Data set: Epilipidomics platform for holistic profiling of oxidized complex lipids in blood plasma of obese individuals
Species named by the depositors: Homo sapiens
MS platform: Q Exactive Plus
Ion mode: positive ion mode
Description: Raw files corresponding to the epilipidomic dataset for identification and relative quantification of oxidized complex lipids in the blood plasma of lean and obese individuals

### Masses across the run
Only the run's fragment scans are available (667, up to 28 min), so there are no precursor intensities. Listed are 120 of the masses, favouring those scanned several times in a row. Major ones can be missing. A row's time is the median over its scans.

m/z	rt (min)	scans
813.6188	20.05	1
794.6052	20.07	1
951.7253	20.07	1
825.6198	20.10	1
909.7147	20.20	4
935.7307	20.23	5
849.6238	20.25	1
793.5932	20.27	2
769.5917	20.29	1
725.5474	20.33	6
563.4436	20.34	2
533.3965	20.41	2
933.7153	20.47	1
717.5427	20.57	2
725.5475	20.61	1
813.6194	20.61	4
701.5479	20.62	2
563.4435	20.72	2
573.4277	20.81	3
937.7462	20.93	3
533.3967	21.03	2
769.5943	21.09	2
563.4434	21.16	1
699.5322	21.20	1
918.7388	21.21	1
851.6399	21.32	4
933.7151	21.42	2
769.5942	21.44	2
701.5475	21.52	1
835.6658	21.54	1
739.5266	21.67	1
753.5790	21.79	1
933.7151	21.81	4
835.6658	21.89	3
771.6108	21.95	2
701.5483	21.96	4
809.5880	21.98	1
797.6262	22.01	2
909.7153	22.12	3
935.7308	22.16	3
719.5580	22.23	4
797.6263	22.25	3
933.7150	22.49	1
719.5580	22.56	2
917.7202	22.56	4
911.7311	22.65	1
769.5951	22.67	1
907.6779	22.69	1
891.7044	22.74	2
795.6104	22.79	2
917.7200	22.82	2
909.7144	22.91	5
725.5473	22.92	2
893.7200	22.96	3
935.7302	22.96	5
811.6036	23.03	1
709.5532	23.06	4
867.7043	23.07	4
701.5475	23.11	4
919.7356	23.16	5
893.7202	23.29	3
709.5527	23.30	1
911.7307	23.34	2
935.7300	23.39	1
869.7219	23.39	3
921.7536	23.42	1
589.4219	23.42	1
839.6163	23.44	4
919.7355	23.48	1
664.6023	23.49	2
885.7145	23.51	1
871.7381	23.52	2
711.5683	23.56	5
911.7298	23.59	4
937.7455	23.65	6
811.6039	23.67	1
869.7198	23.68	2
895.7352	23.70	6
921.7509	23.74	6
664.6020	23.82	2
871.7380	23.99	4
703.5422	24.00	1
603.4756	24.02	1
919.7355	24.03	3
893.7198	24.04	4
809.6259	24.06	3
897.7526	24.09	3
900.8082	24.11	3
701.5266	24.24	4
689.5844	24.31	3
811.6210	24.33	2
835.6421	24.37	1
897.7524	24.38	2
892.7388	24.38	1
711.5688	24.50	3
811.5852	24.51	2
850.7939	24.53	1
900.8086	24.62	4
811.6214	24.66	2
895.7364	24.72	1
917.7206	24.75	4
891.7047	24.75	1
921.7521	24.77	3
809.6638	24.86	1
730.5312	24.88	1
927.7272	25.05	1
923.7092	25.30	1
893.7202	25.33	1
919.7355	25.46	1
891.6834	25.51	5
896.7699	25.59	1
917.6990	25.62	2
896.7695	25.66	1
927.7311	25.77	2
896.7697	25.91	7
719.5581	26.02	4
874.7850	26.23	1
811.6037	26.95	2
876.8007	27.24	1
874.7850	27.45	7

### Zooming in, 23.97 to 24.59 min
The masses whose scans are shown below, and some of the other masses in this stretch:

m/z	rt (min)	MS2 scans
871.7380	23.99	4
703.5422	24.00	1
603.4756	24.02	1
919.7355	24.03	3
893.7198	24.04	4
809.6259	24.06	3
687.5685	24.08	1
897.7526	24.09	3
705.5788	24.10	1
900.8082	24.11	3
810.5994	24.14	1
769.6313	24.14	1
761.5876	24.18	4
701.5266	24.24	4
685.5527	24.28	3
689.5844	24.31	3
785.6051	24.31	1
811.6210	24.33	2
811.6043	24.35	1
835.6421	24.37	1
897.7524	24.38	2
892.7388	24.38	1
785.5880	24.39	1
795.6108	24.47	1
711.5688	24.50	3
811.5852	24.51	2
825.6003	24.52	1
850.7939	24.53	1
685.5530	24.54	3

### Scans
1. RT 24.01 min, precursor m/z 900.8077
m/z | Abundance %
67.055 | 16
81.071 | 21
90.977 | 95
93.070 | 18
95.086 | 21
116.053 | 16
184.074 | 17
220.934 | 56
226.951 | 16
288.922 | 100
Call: Low-mass fragments fit 95.086 C7H11+, 93.070 C7H9+, 81.071 C6H9+, 67.055 C5H7+.

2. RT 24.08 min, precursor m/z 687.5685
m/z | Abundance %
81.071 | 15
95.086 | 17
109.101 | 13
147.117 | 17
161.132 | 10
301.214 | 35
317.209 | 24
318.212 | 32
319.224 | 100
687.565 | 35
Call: C45H76NaO3+; most likely C45H76O3 as [M+Na]+. No structure assigned.

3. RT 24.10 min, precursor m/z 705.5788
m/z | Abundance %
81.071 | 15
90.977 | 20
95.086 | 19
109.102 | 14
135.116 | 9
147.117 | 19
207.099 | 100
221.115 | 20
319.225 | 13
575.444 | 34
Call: Best ion formula, uncertain: C45H78NaO4+. Another ion of the same compound would help confirm this. Confidence 0.65.
Fragment ions: 81.071 C6H9+ | 95.086 C7H11+ | 109.102 C8H13+ | 207.099 C10H16NaO3+ | 221.115 C11H18NaO3+ | 319.225 C18H32NaO3+

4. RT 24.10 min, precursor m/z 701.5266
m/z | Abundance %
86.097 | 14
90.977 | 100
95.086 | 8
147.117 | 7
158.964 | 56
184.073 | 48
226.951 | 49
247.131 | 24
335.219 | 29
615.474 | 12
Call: Low-mass fragments fit 95.086 C7H11+, 86.097 C5H12N+.

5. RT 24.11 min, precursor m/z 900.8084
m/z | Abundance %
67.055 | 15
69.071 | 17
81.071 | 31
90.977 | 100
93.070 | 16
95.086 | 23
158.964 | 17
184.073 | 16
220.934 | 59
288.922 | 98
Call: Low-mass fragments fit 95.086 C7H11+, 93.070 C7H9+, 81.071 C6H9+, 69.071 C5H9+, 67.055 C5H7+.

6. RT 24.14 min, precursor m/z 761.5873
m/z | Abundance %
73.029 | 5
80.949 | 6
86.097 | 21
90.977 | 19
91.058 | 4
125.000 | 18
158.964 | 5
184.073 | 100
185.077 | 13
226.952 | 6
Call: Likely the lipid PC 34:1 (C42H82NO8P, [M+H]+). What was isolated is the M+1 isotope of that ion. Confidence 0.85.

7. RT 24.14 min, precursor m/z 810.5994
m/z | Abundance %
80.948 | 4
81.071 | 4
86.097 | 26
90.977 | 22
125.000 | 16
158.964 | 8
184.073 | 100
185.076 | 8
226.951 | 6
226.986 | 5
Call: Fragments are those of a phosphatidylcholine. Mass fits PC 38:4, C46H84NO8P, as [M+H]+.
Fragment ions: 81.071 C6H9+ | 86.097 C5H12N+

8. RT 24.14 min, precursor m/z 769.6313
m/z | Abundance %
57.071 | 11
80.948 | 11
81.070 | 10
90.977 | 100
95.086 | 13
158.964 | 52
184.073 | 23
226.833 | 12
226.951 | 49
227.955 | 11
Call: Low-mass fragments fit 95.086 C7H11+, 81.070 C6H9+, 57.071 C4H9+.

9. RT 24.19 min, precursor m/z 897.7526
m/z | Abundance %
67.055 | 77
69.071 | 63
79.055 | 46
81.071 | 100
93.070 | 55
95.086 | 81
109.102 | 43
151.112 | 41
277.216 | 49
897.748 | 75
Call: Low-mass fragments fit 109.102 C8H13+, 95.086 C7H11+, 93.070 C7H9+, 81.071 C6H9+, 79.055 C6H7+, 69.071 C5H9+, 67.055 C5H7+.

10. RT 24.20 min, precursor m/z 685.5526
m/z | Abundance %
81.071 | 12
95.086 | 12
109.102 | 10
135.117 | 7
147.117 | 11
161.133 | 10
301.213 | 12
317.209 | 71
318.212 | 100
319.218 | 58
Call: Low-mass fragments fit 109.102 C8H13+, 95.086 C7H11+, 81.071 C6H9+.

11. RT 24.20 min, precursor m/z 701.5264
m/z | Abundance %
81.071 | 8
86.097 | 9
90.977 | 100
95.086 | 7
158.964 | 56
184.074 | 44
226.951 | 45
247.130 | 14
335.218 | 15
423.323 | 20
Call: Low-mass fragments fit 95.086 C7H11+, 86.097 C5H12N+, 81.071 C6H9+.

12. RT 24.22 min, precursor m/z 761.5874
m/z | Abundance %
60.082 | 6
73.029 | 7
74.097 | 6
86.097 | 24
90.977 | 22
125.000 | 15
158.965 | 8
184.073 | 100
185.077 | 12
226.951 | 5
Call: Likely the lipid PC 34:1 (C42H82NO8P, [M+H]+). What was isolated is the M+1 isotope of that ion. Confidence 0.86.

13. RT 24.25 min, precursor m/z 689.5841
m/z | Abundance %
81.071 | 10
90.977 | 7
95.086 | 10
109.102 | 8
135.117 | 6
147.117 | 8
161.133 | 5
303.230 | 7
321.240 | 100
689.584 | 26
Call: Best ion formula, uncertain: C45H78NaO3+.

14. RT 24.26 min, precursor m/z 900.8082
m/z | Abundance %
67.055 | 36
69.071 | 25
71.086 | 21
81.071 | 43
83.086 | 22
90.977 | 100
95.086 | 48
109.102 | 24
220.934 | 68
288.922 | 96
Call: Low-mass fragments fit 109.102 C8H13+, 95.086 C7H11+, 83.086 C6H11+, 81.071 C6H9+, 71.086 C5H11+, 69.071 C5H9+, 67.055 C5H7+.

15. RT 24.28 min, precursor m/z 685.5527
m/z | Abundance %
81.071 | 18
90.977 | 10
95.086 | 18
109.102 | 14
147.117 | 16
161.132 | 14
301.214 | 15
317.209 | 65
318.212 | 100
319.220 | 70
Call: Best ion formula, uncertain: C45H74NaO3+. A better scan would help confirm this. Much of the strong signal is not assigned to this ion.

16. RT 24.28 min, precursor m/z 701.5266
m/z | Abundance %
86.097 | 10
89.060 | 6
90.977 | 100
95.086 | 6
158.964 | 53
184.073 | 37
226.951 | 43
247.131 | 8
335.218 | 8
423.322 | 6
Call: Low-mass fragments fit 95.086 C7H11+, 89.060 C4H9O2+, 86.097 C5H12N+.

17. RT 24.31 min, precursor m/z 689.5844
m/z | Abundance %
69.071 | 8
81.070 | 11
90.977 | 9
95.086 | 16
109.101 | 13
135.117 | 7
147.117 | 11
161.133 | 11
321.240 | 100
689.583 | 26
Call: Best ion formula, uncertain: C45H78NaO3+.

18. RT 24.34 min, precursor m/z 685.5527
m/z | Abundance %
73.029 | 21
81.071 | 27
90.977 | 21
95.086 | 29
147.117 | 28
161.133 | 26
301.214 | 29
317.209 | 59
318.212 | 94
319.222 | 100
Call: Best ion formula, uncertain: C45H74NaO3+. A better scan would help confirm this.

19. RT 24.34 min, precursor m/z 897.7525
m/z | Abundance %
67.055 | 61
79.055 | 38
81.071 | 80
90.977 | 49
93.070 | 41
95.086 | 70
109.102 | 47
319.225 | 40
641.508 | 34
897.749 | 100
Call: Low-mass fragments fit 109.102 C8H13+, 95.086 C7H11+, 93.070 C7H9+, 81.071 C6H9+, 79.055 C6H7+, 67.055 C5H7+.

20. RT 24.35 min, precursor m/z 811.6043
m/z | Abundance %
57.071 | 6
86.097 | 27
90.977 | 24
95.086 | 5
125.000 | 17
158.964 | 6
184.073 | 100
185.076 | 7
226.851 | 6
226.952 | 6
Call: Low-mass fragments fit 95.086 C7H11+, 86.097 C5H12N+.

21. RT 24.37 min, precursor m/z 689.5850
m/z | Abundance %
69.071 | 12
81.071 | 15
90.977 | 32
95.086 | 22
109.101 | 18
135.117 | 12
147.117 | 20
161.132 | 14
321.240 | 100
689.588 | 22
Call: C45H78NaO3+; most likely C45H78O3 as [M+Na]+. No structure assigned. Confidence 0.73. Class: Steroids and steroid derivatives.
Fragment ions: 69.071 C5H9+ | 81.071 C6H9+ | 95.086 C7H11+ | 109.101 C8H13+ | 321.240 C18H34NaO3+ | 689.588 C45H78NaO3+ precursor

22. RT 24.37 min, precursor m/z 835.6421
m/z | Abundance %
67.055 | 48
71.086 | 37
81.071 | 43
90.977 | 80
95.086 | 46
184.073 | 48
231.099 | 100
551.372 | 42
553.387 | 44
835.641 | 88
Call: Low-mass fragments fit 95.086 C7H11+, 81.071 C6H9+, 71.086 C5H11+, 67.055 C5H7+.

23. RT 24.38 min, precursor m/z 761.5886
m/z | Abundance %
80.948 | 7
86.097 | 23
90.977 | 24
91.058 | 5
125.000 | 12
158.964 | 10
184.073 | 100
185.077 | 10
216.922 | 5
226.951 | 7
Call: Likely the lipid PC 34:1 (C42H82NO8P, [M+H]+). What was isolated is the M+1 isotope of that ion. Confidence 0.87.

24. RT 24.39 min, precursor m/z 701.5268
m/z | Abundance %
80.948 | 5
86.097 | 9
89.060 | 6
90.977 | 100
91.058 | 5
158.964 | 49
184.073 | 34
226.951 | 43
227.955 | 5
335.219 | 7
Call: Low-mass fragments fit 89.060 C4H9O2+, 86.097 C5H12N+.

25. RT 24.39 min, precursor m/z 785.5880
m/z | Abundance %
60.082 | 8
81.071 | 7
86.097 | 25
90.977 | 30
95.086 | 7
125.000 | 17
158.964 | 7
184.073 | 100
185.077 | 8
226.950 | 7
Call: Low-mass fragments fit 95.086 C7H11+, 86.097 C5H12N+, 81.071 C6H9+.

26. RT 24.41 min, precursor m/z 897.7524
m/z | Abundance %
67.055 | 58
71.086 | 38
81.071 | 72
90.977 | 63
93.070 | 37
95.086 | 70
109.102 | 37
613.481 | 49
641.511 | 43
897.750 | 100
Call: Low-mass fragments fit 109.102 C8H13+, 95.086 C7H11+, 93.070 C7H9+, 81.071 C6H9+, 71.086 C5H11+, 67.055 C5H7+.

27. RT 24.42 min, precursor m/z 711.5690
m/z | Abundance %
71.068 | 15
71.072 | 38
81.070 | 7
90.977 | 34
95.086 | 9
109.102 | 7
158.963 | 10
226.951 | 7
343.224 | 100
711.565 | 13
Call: Low-mass fragments fit 109.102 C8H13+, 95.086 C7H11+, 81.070 C6H9+.

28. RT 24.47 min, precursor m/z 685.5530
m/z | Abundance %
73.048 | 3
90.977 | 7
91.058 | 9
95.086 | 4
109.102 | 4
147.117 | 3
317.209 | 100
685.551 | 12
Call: Best ion formula, uncertain: C45H74NaO3+.

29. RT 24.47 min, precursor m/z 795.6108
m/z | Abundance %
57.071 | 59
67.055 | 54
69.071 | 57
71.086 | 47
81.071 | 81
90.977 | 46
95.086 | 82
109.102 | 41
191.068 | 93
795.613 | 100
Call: Low-mass fragments fit 109.102 C8H13+, 95.086 C7H11+, 81.071 C6H9+, 71.086 C5H11+, 69.071 C5H9+, 67.055 C5H7+.

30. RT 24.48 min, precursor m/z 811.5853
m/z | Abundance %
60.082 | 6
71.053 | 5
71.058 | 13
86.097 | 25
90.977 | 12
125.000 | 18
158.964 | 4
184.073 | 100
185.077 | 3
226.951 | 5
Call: Low-mass fragments fit 86.097 C5H12N+, 60.082 C3H10N+.

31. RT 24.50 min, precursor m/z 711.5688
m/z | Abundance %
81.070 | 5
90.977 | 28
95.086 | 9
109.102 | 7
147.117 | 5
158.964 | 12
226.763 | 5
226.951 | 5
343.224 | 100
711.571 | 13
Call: Low-mass fragments fit 109.102 C8H13+, 95.086 C7H11+.

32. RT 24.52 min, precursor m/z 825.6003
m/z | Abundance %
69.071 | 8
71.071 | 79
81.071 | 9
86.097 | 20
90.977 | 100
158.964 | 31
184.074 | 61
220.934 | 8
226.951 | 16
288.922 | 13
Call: Low-mass fragments fit 86.097 C5H12N+, 81.071 C6H9+, 69.071 C5H9+.

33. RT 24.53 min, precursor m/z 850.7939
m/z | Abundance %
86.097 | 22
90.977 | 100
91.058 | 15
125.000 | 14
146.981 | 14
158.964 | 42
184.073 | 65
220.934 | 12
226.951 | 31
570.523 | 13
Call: Low-mass fragments fit 86.097 C5H12N+.

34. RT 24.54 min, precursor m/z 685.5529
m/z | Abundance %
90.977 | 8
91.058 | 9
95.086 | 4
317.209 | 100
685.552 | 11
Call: Best ion formula, uncertain: C45H74NaO3+.

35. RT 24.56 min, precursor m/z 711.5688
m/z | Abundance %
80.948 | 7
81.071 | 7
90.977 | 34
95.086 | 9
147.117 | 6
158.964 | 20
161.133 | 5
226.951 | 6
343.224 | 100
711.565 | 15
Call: Low-mass fragments fit 161.133 C12H17+, 95.086 C7H11+, 81.071 C6H9+.

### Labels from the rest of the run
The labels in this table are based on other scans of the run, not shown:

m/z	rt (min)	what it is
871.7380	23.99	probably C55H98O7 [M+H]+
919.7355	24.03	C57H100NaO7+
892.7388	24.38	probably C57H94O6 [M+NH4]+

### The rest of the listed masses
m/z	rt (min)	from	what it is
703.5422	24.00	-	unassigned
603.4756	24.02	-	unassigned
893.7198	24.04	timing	probably [M+Na]+ of the molecule that gives 871.7380 (C55H98O7)
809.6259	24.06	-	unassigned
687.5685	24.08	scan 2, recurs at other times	probably C45H76O3 [M+Na]+ (perhaps background, or a peak's tail)
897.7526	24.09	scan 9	unassigned
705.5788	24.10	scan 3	tentatively C45H78NaO4+
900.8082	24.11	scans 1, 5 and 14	unassigned
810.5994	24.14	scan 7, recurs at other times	PC 38:4, C46H84NO8P [M+H]+ (perhaps background, or a peak's tail)
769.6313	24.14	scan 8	unassigned
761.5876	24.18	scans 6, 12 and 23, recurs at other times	perhaps an isotope peak of C42H83NO8P+ (perhaps background, or a peak's tail)
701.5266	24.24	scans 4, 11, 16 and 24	unassigned
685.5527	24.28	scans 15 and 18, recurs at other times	tentatively C45H74NaO3+ (the spectrum may be mixed) (perhaps background, or a peak's tail)
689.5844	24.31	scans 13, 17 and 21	probably C45H78O3 [M+Na]+
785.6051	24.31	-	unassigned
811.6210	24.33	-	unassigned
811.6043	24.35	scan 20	unassigned
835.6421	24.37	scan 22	unassigned
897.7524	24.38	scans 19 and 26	unassigned
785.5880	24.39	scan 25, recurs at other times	unassigned (perhaps background, or a peak's tail)
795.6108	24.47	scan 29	unassigned
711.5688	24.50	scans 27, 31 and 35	unassigned
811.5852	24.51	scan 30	unassigned
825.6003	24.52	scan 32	unassigned
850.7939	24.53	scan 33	unassigned
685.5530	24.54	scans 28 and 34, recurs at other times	tentatively C45H74NaO3+ (perhaps background, or a peak's tail)

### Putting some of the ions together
- At 23.99 min, 2 masses probably come from one molecule, C55H98O7: 871.7380 [M+H]+ and 893.7198 [M+Na]+.